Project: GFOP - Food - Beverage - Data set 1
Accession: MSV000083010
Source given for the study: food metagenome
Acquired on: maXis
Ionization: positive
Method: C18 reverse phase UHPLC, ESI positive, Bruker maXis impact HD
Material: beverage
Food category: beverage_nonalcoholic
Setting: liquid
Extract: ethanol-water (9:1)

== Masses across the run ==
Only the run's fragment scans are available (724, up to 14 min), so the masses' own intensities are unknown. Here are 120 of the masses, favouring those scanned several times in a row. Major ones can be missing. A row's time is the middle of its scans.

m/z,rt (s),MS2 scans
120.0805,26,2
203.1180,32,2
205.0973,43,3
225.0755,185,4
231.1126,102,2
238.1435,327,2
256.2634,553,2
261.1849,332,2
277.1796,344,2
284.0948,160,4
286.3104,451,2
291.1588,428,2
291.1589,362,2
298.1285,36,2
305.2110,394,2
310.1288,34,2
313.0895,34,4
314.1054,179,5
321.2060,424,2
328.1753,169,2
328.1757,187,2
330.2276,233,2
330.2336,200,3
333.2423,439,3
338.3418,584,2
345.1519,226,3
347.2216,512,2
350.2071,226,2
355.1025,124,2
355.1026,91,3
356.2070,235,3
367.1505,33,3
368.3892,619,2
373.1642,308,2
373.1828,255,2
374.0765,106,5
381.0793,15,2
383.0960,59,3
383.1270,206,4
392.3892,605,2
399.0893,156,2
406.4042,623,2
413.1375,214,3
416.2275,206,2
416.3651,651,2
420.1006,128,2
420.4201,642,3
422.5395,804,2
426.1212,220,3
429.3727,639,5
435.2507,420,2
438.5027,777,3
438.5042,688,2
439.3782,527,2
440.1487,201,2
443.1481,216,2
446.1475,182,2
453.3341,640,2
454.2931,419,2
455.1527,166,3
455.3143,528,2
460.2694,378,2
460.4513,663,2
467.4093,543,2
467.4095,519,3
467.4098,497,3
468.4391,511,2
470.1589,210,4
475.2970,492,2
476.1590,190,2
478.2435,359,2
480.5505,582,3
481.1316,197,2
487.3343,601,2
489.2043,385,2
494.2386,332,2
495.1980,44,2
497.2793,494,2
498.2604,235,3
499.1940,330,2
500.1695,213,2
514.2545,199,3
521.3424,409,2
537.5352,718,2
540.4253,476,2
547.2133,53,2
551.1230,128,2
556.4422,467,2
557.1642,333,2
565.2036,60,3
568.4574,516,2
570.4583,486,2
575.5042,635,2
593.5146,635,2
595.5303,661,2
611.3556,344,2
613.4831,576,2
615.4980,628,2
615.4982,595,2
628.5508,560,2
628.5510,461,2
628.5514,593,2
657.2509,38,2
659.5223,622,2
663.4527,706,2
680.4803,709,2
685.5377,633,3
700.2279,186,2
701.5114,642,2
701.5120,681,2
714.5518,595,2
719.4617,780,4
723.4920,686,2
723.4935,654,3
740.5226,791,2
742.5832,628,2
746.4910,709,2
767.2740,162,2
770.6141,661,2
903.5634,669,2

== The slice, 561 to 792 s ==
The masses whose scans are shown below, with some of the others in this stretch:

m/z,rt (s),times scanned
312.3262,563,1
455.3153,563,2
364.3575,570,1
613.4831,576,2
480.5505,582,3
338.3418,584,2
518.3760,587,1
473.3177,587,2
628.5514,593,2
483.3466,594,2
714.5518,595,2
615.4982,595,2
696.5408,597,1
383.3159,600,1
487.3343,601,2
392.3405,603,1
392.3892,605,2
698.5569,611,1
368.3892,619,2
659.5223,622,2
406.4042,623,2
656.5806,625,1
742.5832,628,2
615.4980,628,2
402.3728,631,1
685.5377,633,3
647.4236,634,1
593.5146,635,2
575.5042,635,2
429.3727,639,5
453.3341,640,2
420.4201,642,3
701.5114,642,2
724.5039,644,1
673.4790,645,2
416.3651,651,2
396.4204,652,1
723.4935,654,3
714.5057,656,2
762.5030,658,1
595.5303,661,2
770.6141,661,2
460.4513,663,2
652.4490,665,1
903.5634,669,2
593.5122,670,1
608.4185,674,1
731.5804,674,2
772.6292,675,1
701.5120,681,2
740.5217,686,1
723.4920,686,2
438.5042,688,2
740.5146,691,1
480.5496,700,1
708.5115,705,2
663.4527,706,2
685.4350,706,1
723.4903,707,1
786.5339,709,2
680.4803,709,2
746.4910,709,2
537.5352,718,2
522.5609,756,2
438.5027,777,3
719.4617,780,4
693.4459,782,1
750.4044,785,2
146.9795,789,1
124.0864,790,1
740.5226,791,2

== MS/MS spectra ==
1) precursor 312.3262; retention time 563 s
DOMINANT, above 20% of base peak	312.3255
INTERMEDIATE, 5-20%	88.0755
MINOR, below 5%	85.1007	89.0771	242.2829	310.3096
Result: Likely formula C20H41NO ([M+H]+, ion C20H42NO+). Confidence 0.99.
Annotated peaks:
m/z 85.1007 C6H13+
m/z 88.0755 C4H10NO+
m/z 242.2829 C16H36N+
m/z 312.3255 C20H42NO+ precursor
Ranked candidates for C20H41NO [M+H]+:
N-hexadecylbutanamide, CCCCCCCCCCCCCCCCNC(=O)CCC 7%
N-hexadecyl-2-methylpropanamide, CCCCCCCCCCCCCCCCNC(=O)C(C)C 4%
not listed 89%

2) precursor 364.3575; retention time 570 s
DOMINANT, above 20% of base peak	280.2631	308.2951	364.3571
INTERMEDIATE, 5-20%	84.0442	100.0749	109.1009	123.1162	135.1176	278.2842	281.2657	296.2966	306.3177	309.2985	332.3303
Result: Best formula C24H45NO as [M+H]+; not identified further.
Annotated peaks:
m/z 84.0442 C4H6NO+
m/z 100.0749 C5H10NO+
m/z 109.1009 C8H13+
m/z 123.1162 C9H15+
m/z 278.2842 C19H36N+
m/z 280.2631 C18H34NO+
m/z 308.2951 C20H38NO+
m/z 332.3303 C23H42N+
m/z 364.3571 C24H46NO+ precursor

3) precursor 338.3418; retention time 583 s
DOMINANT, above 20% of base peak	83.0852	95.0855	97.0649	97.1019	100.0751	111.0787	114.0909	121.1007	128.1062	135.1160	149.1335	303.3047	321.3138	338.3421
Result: Likely formula C22H43NO ([M+H]+, ion C22H44NO+). Confidence 0.96. Likely class: Fatty Acyls.
Annotated peaks:
m/z 83.0852 C6H11+
m/z 95.0855 C7H11+
m/z 97.0649 C6H9O+
m/z 100.0751 C5H10NO+
m/z 114.0909 C6H12NO+
m/z 121.1007 C9H13+
m/z 128.1062 C7H14NO+
m/z 135.1160 C10H15+
m/z 303.3047 C22H39+
m/z 321.3138 C22H41O+
m/z 338.3421 C22H44NO+ precursor

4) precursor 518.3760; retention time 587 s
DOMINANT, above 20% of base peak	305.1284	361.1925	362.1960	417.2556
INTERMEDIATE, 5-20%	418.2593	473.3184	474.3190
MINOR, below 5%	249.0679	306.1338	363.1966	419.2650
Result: Mass differences fit C2H7N to 473.3184. Formula candidates: C31H53NO3P+, score 0.15.

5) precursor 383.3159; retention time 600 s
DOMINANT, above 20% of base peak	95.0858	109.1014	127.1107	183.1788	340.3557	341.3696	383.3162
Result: Best ion formula, uncertain: C23H43O4+.

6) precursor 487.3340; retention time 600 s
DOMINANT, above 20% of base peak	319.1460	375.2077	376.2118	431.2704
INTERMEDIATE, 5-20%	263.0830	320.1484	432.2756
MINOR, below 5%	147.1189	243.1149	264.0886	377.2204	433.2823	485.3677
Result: Likely formula C30H47O3P ([M+H]+, ion C30H48O3P+). Confidence 0.95. Likely class: Benzene and substituted derivatives.
Annotated peaks:
m/z 263.0830 C14H16O3P+
m/z 319.1460 C18H24O3P+
m/z 375.2077 C22H32O3P+
m/z 431.2704 C26H40O3P+
Ranked candidates for C30H47O3P [M+H]+:
CCP(=O)(Oc1ccc(C(C)(C)C)cc1C(C)(C)C)Oc1ccc(C(C)(C)C)cc1C(C)(C)C (in silico) 8%
bis(2,4-ditert-butyl-6-methylphenyl) hydrogen phosphite, Cc1cc(C(C)(C)C)cc(C(C)(C)C)c1OP(O)Oc1c(C)cc(C(C)(C)C)cc1C(C)(C)C 6%
bis(2,4-ditert-butylphenyl) ethyl phosphite, CCOP(Oc1ccc(C(C)(C)C)cc1C(C)(C)C)Oc1ccc(C(C)(C)C)cc1C(C)(C)C 4%
bis(2,6-ditert-butyl-4-methylphenyl) hydrogen phosphite, Cc1cc(C(C)(C)C)c(OP(O)Oc2c(C(C)(C)C)cc(C)cc2C(C)(C)C)c(C(C)(C)C)c1 4%
not listed 78%

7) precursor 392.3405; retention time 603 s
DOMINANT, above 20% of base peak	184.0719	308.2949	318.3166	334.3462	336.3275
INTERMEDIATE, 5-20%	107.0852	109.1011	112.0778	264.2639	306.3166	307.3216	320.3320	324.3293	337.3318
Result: By mass alone: 109.1011 C8H13+, 107.0852 C8H11+.

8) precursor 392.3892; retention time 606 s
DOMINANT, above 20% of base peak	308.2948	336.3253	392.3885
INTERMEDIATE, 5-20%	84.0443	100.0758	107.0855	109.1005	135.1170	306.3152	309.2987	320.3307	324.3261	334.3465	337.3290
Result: Level 4: C26H49NO | [M+H]+.
Annotated peaks:
m/z 84.0443 C4H6NO+
m/z 100.0758 C5H10NO+
m/z 107.0855 C8H11+
m/z 109.1005 C8H13+
m/z 135.1170 C10H15+
m/z 306.3152 C21H40N+
m/z 308.2948 C20H38NO+
m/z 320.3307 C22H42N+
m/z 324.3261 C21H42NO+
m/z 334.3465 C23H44N+
m/z 336.3253 C22H42NO+
m/z 392.3885 C26H50NO+ precursor

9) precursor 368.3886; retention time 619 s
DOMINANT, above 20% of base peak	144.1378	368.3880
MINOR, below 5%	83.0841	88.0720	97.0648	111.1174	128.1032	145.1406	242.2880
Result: Likely formula C24H49NO ([M+H]+, ion C24H50NO+). Confidence 0.97.
Annotated peaks:
m/z 97.0648 C6H9O+
m/z 111.1174 C8H15+
m/z 144.1378 C8H18NO+
m/z 368.3880 C24H50NO+ precursor
Ranked candidates for C24H49NO [M+H]+:
N-hexadecyloctanamide, CCCCCCCCCCCCCCCCNC(=O)CCCCCCC 42%
2-ethyl-N,N-bis(2-ethylhexyl)hexanamide, CCCCC(CC)CN(CC(CC)CCCC)C(=O)C(CC)CCCC 4%
not listed 54%

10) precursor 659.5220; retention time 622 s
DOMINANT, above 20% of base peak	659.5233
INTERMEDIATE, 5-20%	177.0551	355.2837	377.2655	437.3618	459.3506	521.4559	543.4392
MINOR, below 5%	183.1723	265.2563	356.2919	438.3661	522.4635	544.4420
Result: Likely formula C39H72O6 ([M+Na]+, ion C39H72NaO6+). Confidence 0.97. Likely class: Glycerolipids.
Annotated peaks:
m/z 355.2837 C21H39O4+
m/z 437.3618 C27H49O4+
m/z 521.4559 C33H61O4+
m/z 543.4392 C33H60NaO4+
m/z 659.5233 C39H72NaO6+ precursor

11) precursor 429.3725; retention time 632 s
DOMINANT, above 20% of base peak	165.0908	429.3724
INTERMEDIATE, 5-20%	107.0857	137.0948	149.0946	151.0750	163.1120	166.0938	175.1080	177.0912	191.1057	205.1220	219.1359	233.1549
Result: Best ion formula, uncertain: C29H49O2+. Confidence 0.58.
Annotated peaks:
m/z 107.0857 C8H11+
m/z 137.0948 C9H13O+
m/z 149.0946 C10H13O+
m/z 151.0750 C9H11O2+
m/z 163.1120 C11H15O+
m/z 165.0908 C10H13O2+
m/z 177.0912 C11H13O2+
m/z 191.1057 C12H15O2+
m/z 205.1220 C13H17O2+
m/z 429.3724 C29H49O2+ precursor

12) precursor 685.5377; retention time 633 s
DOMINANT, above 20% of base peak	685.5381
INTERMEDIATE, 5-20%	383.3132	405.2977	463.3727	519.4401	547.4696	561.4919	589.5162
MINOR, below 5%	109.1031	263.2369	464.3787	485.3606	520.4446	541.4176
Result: Best ion formula, uncertain: C43H73O6+. A better scan would help confirm this. Confidence 0.56.
Annotated peaks:
m/z 263.2369 C18H31O+
m/z 383.3132 C23H43O4+
m/z 405.2977 C25H41O4+
m/z 485.3606 C31H49O4+
m/z 519.4401 C33H59O4+
m/z 520.4446 C33H60O4+•
m/z 547.4696 C35H63O4+
m/z 589.5162 C38H69O4+
m/z 685.5381 C43H73O6+ precursor

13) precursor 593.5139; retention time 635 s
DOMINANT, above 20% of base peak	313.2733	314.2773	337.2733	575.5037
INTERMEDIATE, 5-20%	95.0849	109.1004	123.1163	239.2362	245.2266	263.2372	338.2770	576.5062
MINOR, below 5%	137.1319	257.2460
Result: Best ion formula, uncertain: C37H69O5+.
Annotated peaks:
m/z 95.0849 C7H11+
m/z 109.1004 C8H13+
m/z 123.1163 C9H15+
m/z 239.2362 C16H31O+
m/z 245.2266 C18H29+
m/z 257.2460 C16H33O2+
m/z 263.2372 C18H31O+
m/z 313.2733 C19H37O3+
m/z 337.2733 C21H37O3+
m/z 575.5037 C37H67O4+

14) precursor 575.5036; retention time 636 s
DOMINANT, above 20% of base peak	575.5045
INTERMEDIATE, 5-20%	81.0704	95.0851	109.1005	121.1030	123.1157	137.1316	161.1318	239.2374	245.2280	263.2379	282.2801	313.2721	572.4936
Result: Best ion formula, uncertain: C37H67O4+. A better scan would help confirm this.

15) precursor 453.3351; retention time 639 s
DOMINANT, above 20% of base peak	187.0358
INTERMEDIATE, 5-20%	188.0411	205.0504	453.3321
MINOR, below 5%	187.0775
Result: Best ion formula, uncertain: C28H46NaO3+. Confidence 0.58.
Annotated peaks:
m/z 187.0358 C9H8NaO3+
m/z 453.3321 C28H46NaO3+ precursor
Ranked candidates for C28H46O3 [M+Na]+:
Cc1c(O)cc2c(c1C=O)OC(C)(CCCC(C)CCCC(C)CCCC(C)C)CC2 11%
Cc1cc(O)c(C=O)c2c1OC(C)(CCCC(C)CCCC(C)CCCC(C)C)CC2 10%
CC(=O)c1c(O)ccc2c1OC(C)(CCCC(C)CCCC(C)CCCC(C)C)CC2 6%
CC(=O)c1cc2c(cc1O)OC(C)(CCCC(C)CCCC(C)CCCC(C)C)CC2 4%
not listed 69%

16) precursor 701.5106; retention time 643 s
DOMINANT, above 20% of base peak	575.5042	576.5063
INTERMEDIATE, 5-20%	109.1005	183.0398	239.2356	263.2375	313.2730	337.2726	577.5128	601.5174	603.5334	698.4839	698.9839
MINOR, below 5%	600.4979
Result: Tentatively CCCCCC=CCC=CCCCCCCCC(=O)OCC(COP(=O)(O)OCC)OC(=O)CCCCCCCCCCCCCCC or a related isomer (C39H73O8P, [M+H]+). Confidence 0.53.
Annotated peaks:
m/z 109.1005 C8H13+
m/z 239.2356 C16H31O+
m/z 313.2730 C19H37O3+
m/z 337.2726 C21H37O3+
m/z 575.5042 C37H67O4+
m/z 601.5174 C39H69O4+
m/z 603.5334 C39H71O4+

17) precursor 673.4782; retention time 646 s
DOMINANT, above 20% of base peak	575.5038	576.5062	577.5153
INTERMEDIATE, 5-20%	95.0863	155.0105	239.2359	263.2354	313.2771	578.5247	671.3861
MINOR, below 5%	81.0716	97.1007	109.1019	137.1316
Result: Likely formula C37H69O8P ([M+H]+, ion C37H70O8P+). Confidence 0.98.
Annotated peaks:
m/z 137.1316 C10H17+
m/z 155.0105 C3H8O5P+
m/z 239.2359 C16H31O+
m/z 263.2354 C18H31O+
m/z 575.5038 C37H67O4+
m/z 577.5153 C37H69O4+

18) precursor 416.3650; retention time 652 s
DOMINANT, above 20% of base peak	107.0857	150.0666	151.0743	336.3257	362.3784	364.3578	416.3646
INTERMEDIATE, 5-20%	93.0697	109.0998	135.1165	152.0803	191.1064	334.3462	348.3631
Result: By mass alone: 135.1165 C10H15+, 107.0857 C8H11+, 93.0697 C7H9+.

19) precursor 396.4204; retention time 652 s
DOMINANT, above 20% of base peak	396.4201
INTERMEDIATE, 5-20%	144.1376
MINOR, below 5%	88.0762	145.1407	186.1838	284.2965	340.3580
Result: Likely formula C26H53NO ([M+H]+, ion C26H54NO+). Confidence 0.84. Likely class: Fatty Acyls.
Annotated peaks:
m/z 88.0762 C4H10NO+
m/z 144.1376 C8H18NO+
m/z 186.1838 C11H24NO+
m/z 396.4201 C26H54NO+ precursor

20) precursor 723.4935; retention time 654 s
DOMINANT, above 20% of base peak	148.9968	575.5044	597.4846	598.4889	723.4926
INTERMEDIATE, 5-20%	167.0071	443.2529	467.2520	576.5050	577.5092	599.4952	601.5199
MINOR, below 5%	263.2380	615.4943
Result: Tentatively CCCCCC=CCC=CCCCCCCCC(=O)OCC(COP(=O)(O)OCC)OC(=O)CCCCCCCCCCCCCCC or a related isomer (C39H73O8P, [M+Na]+). Confidence 0.53.
Annotated peaks:
m/z 148.9968 C2H7NaO4P+
m/z 167.0071 C2H9NaO5P+
m/z 467.2520 C23H41NaO6P+
m/z 575.5044 C37H67O4+
m/z 723.4926 C39H73NaO8P+ precursor

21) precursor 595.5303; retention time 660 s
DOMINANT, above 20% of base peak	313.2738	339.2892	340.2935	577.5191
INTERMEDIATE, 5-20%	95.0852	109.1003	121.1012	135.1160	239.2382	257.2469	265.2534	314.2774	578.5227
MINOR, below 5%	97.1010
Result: Best ion formula, uncertain: C37H71O5+.
Annotated peaks:
m/z 95.0852 C7H11+
m/z 97.1010 C7H13+
m/z 109.1003 C8H13+
m/z 121.1012 C9H13+
m/z 135.1160 C10H15+
m/z 257.2469 C16H33O2+
m/z 313.2738 C19H37O3+
m/z 339.2892 C21H39O3+
m/z 577.5191 C37H69O4+

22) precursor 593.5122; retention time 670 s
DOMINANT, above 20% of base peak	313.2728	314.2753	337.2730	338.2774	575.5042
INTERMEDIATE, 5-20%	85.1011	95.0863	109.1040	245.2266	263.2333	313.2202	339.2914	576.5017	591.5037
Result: Likely formula C37H68O5 ([M+H]+, ion C37H69O5+). Confidence 0.84. Likely class: Glycerolipids. A better scan would help confirm this.
Annotated peaks:
m/z 85.1011 C6H13+
m/z 245.2266 C18H29+
m/z 313.2728 C19H37O3+
m/z 337.2730 C21H37O3+
m/z 575.5042 C37H67O4+

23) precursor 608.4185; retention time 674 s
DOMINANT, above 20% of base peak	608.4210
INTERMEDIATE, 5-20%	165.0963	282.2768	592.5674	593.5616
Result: Best ion formula, uncertain: C36H60NNaO3P+. This ion alone may not settle the call.

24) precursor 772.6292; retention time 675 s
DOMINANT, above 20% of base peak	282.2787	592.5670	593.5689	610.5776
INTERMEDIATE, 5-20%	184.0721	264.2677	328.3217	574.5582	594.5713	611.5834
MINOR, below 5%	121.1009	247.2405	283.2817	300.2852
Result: Likely formula C44H85NO9 ([M+H]+, ion C44H86NO9+). Confidence 0.99.
Annotated peaks:
m/z 264.2677 C18H34N+
m/z 282.2787 C18H36NO+
m/z 328.3217 C20H42NO2+
m/z 592.5670 C38H74NO3+
m/z 610.5776 C38H76NO4+

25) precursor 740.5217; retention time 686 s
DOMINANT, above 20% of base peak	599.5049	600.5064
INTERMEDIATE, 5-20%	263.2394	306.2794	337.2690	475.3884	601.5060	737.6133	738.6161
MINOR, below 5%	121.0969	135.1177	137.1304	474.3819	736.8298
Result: Best ion formula, uncertain: C39H76NNaO8P+. A better scan would help confirm this.

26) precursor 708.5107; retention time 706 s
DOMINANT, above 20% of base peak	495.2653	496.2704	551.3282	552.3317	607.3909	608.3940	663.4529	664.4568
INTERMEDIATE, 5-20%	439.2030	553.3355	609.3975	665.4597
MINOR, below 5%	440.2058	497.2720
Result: Mass differences fit C2H7N to 663.4529. Formula candidates: C44H71NO4P+, score 0.09.

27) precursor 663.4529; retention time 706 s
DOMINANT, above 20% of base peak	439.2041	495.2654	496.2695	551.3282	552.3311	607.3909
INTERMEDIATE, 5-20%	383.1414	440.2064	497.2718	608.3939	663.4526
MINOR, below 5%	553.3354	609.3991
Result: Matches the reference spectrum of Tris(2,4-di-tert-butylphenyl)phosphate. Formula C42H63O4P, ion [M+H]+, structure CC(C)(C)c1ccc(OP(=O)(Oc2ccc(C(C)(C)C)cc2C(C)(C)C)Oc2ccc(C(C)(C)C)cc2C(C)(C)C)c(C(C)(C)C)c1.
Annotated peaks:
m/z 383.1414 C22H24O4P+
m/z 439.2041 C26H32O4P+
m/z 495.2654 C30H40O4P+
m/z 551.3282 C34H48O4P+
m/z 607.3909 C38H56O4P+
m/z 663.4526 C42H64O4P+ precursor

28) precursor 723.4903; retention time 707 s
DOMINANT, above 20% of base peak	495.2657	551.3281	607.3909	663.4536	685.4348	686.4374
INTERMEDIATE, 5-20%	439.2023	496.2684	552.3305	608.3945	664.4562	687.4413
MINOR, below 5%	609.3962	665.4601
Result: Best ion formula, uncertain: C39H73NaO8P+. A better scan would help confirm this. Much of the strong signal is not assigned to this ion.

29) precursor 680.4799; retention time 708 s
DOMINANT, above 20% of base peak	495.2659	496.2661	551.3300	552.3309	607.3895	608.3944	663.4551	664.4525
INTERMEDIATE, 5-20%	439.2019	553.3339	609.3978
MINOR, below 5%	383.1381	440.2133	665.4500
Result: Comes out with scan 27, and the two masses fit one molecule, C42H63O4P, as [M+H]+ there and [M+NH4]+ here. So this ion is probably C42H67NO4P+.

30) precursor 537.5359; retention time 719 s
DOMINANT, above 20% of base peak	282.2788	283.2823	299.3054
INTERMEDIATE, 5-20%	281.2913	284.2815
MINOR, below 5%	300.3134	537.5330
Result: Tentatively N-[2-(hexadecanoylamino)ethyl]hexadecanamide, CCCCCCCCCCCCCCCC(=O)NCCNC(=O)CCCCCCCCCCCCCCC or a related isomer (C34H68N2O2, [M+H]+). Confidence 0.68.
Annotated peaks:
m/z 282.2788 C18H36NO+
m/z 299.3054 C18H39N2O+
m/z 537.5330 C34H69N2O2+ precursor

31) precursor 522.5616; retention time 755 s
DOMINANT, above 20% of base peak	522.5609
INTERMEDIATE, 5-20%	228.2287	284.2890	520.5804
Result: Best ion formula, uncertain: C35H72NO+.

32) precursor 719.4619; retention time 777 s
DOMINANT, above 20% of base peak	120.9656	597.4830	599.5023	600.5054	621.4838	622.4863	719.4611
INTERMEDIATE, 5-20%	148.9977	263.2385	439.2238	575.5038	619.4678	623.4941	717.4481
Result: Probably PA 36:4, C39H69O8P, as [M+Na]+. This ion alone may not settle the call. Confidence 0.88.
Annotated peaks:
m/z 148.9977 C2H7NaO4P+
m/z 439.2238 C23H36O6P+
m/z 575.5038 C37H67O4+
m/z 597.4830 C37H66NaO4+
m/z 621.4838 C39H66NaO4+
m/z 719.4611 C39H69NaO8P+ precursor

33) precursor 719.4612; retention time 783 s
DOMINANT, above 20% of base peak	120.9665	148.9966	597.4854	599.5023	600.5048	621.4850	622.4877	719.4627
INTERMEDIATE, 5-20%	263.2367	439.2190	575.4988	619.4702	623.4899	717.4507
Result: Likely formula C39H69O8P ([M+Na]+, ion C39H69NaO8P+). Confidence 0.95.
Annotated peaks:
m/z 148.9966 C2H7NaO4P+
m/z 263.2367 C18H31O+
m/z 439.2190 C21H37NaO6P+
m/z 597.4854 C37H66NaO4+
m/z 621.4850 C39H66NaO4+
m/z 719.4627 C39H69NaO8P+ precursor

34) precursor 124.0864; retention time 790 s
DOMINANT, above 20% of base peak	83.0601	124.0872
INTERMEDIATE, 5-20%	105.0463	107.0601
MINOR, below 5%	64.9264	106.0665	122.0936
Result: Composition C6H10N3+; not identified further. Confidence 1.00. Likely class: Diazines.
Annotated peaks:
m/z 83.0601 C4H7N2+
m/z 107.0601 C6H7N2+
m/z 124.0872 C6H10N3+ precursor

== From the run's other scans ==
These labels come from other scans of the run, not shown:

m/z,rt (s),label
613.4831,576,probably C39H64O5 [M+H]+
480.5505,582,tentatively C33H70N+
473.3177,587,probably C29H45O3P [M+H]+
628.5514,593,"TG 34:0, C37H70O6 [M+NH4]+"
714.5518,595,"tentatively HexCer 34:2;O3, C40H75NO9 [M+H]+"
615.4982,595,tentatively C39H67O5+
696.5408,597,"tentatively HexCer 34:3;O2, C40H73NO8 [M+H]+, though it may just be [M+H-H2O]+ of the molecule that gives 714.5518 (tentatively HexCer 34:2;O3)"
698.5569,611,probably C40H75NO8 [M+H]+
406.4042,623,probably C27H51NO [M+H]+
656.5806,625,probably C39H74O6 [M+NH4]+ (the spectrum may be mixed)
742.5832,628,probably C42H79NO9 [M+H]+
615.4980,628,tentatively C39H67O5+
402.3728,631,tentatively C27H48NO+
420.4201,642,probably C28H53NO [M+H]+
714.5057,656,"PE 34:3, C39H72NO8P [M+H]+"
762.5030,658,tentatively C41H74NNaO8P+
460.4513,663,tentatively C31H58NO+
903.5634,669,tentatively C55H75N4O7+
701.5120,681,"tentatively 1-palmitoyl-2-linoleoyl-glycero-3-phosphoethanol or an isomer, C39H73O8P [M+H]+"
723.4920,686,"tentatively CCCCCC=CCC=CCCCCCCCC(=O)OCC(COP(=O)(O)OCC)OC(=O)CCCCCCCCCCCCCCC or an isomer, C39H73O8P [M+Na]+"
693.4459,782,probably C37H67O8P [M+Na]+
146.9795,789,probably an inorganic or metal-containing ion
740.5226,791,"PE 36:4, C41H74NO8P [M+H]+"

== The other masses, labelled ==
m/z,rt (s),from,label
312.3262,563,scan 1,probably C20H41NO [M+H]+
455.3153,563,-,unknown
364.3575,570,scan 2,probably C24H45NO [M+H]+
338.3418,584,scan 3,probably C22H43NO [M+H]+
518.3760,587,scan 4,unknown
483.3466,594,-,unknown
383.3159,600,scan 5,tentatively C23H43O4+
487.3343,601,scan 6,probably C30H47O3P [M+H]+
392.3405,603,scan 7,unknown
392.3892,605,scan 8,probably C26H49NO [M+H]+
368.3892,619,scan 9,probably C24H49NO [M+H]+
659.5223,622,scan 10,probably C39H72O6 [M+Na]+
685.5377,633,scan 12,tentatively C43H73O6+
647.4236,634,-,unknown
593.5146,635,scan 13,tentatively C37H69O5+
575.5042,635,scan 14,tentatively C37H67O4+
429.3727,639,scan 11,tentatively C29H49O2+
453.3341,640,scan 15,tentatively C28H46NaO3+
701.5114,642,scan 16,"tentatively CCCCCC=CCC=CCCCCCCCC(=O)OCC(COP(=O)(O)OCC)OC(=O)CCCCCCCCCCCCCCC or an isomer, C39H73O8P [M+H]+"
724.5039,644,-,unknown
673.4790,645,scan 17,probably C37H69O8P [M+H]+
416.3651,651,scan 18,unknown
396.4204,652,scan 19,probably C26H53NO [M+H]+
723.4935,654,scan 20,"tentatively CCCCCC=CCC=CCCCCCCCC(=O)OCC(COP(=O)(O)OCC)OC(=O)CCCCCCCCCCCCCCC or an isomer, C39H73O8P [M+Na]+"
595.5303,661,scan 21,tentatively C37H71O5+
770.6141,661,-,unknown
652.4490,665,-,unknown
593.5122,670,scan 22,probably C37H68O5 [M+H]+
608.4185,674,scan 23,tentatively C36H60NNaO3P+
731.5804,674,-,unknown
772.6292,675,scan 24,probably C44H85NO9 [M+H]+
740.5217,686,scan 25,tentatively C39H76NNaO8P+
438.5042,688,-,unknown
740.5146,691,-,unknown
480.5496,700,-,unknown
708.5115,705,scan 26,unknown
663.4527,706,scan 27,"putatively Tris(2,4-di-tert-butylphenyl)phosphate, C42H63O4P [M+H]+, usually a lab contaminant"
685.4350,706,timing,"probably [M+Na]+ of the molecule that gives 663.4527 (putatively Tris(2,4-di-tert-butylphenyl)phosphate), usually a lab contaminant"
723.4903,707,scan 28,tentatively C39H73NaO8P+ (the spectrum may be mixed)
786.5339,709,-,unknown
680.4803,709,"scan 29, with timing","probably [M+NH4]+ of the molecule that gives 663.4527 (putatively Tris(2,4-di-tert-butylphenyl)phosphate), usually a lab contaminant"
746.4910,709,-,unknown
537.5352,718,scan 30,"tentatively N-[2-(hexadecanoylamino)ethyl]hexadecanamide or an isomer, C34H68N2O2 [M+H]+, usually a lab contaminant"
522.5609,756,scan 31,tentatively C35H72NO+
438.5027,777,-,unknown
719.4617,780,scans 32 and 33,"likely PA 36:4, C39H69O8P [M+Na]+"
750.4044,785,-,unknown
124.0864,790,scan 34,C6H10N3+

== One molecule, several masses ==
- At 706 s, 3 masses probably come from one molecule, putatively Tris(2,4-di-tert-butylphenyl)phosphate (C42H63O4P), usually a lab contaminant: 663.4527 [M+H]+, 685.4350 [M+Na]+ and 680.4803 [M+NH4]+.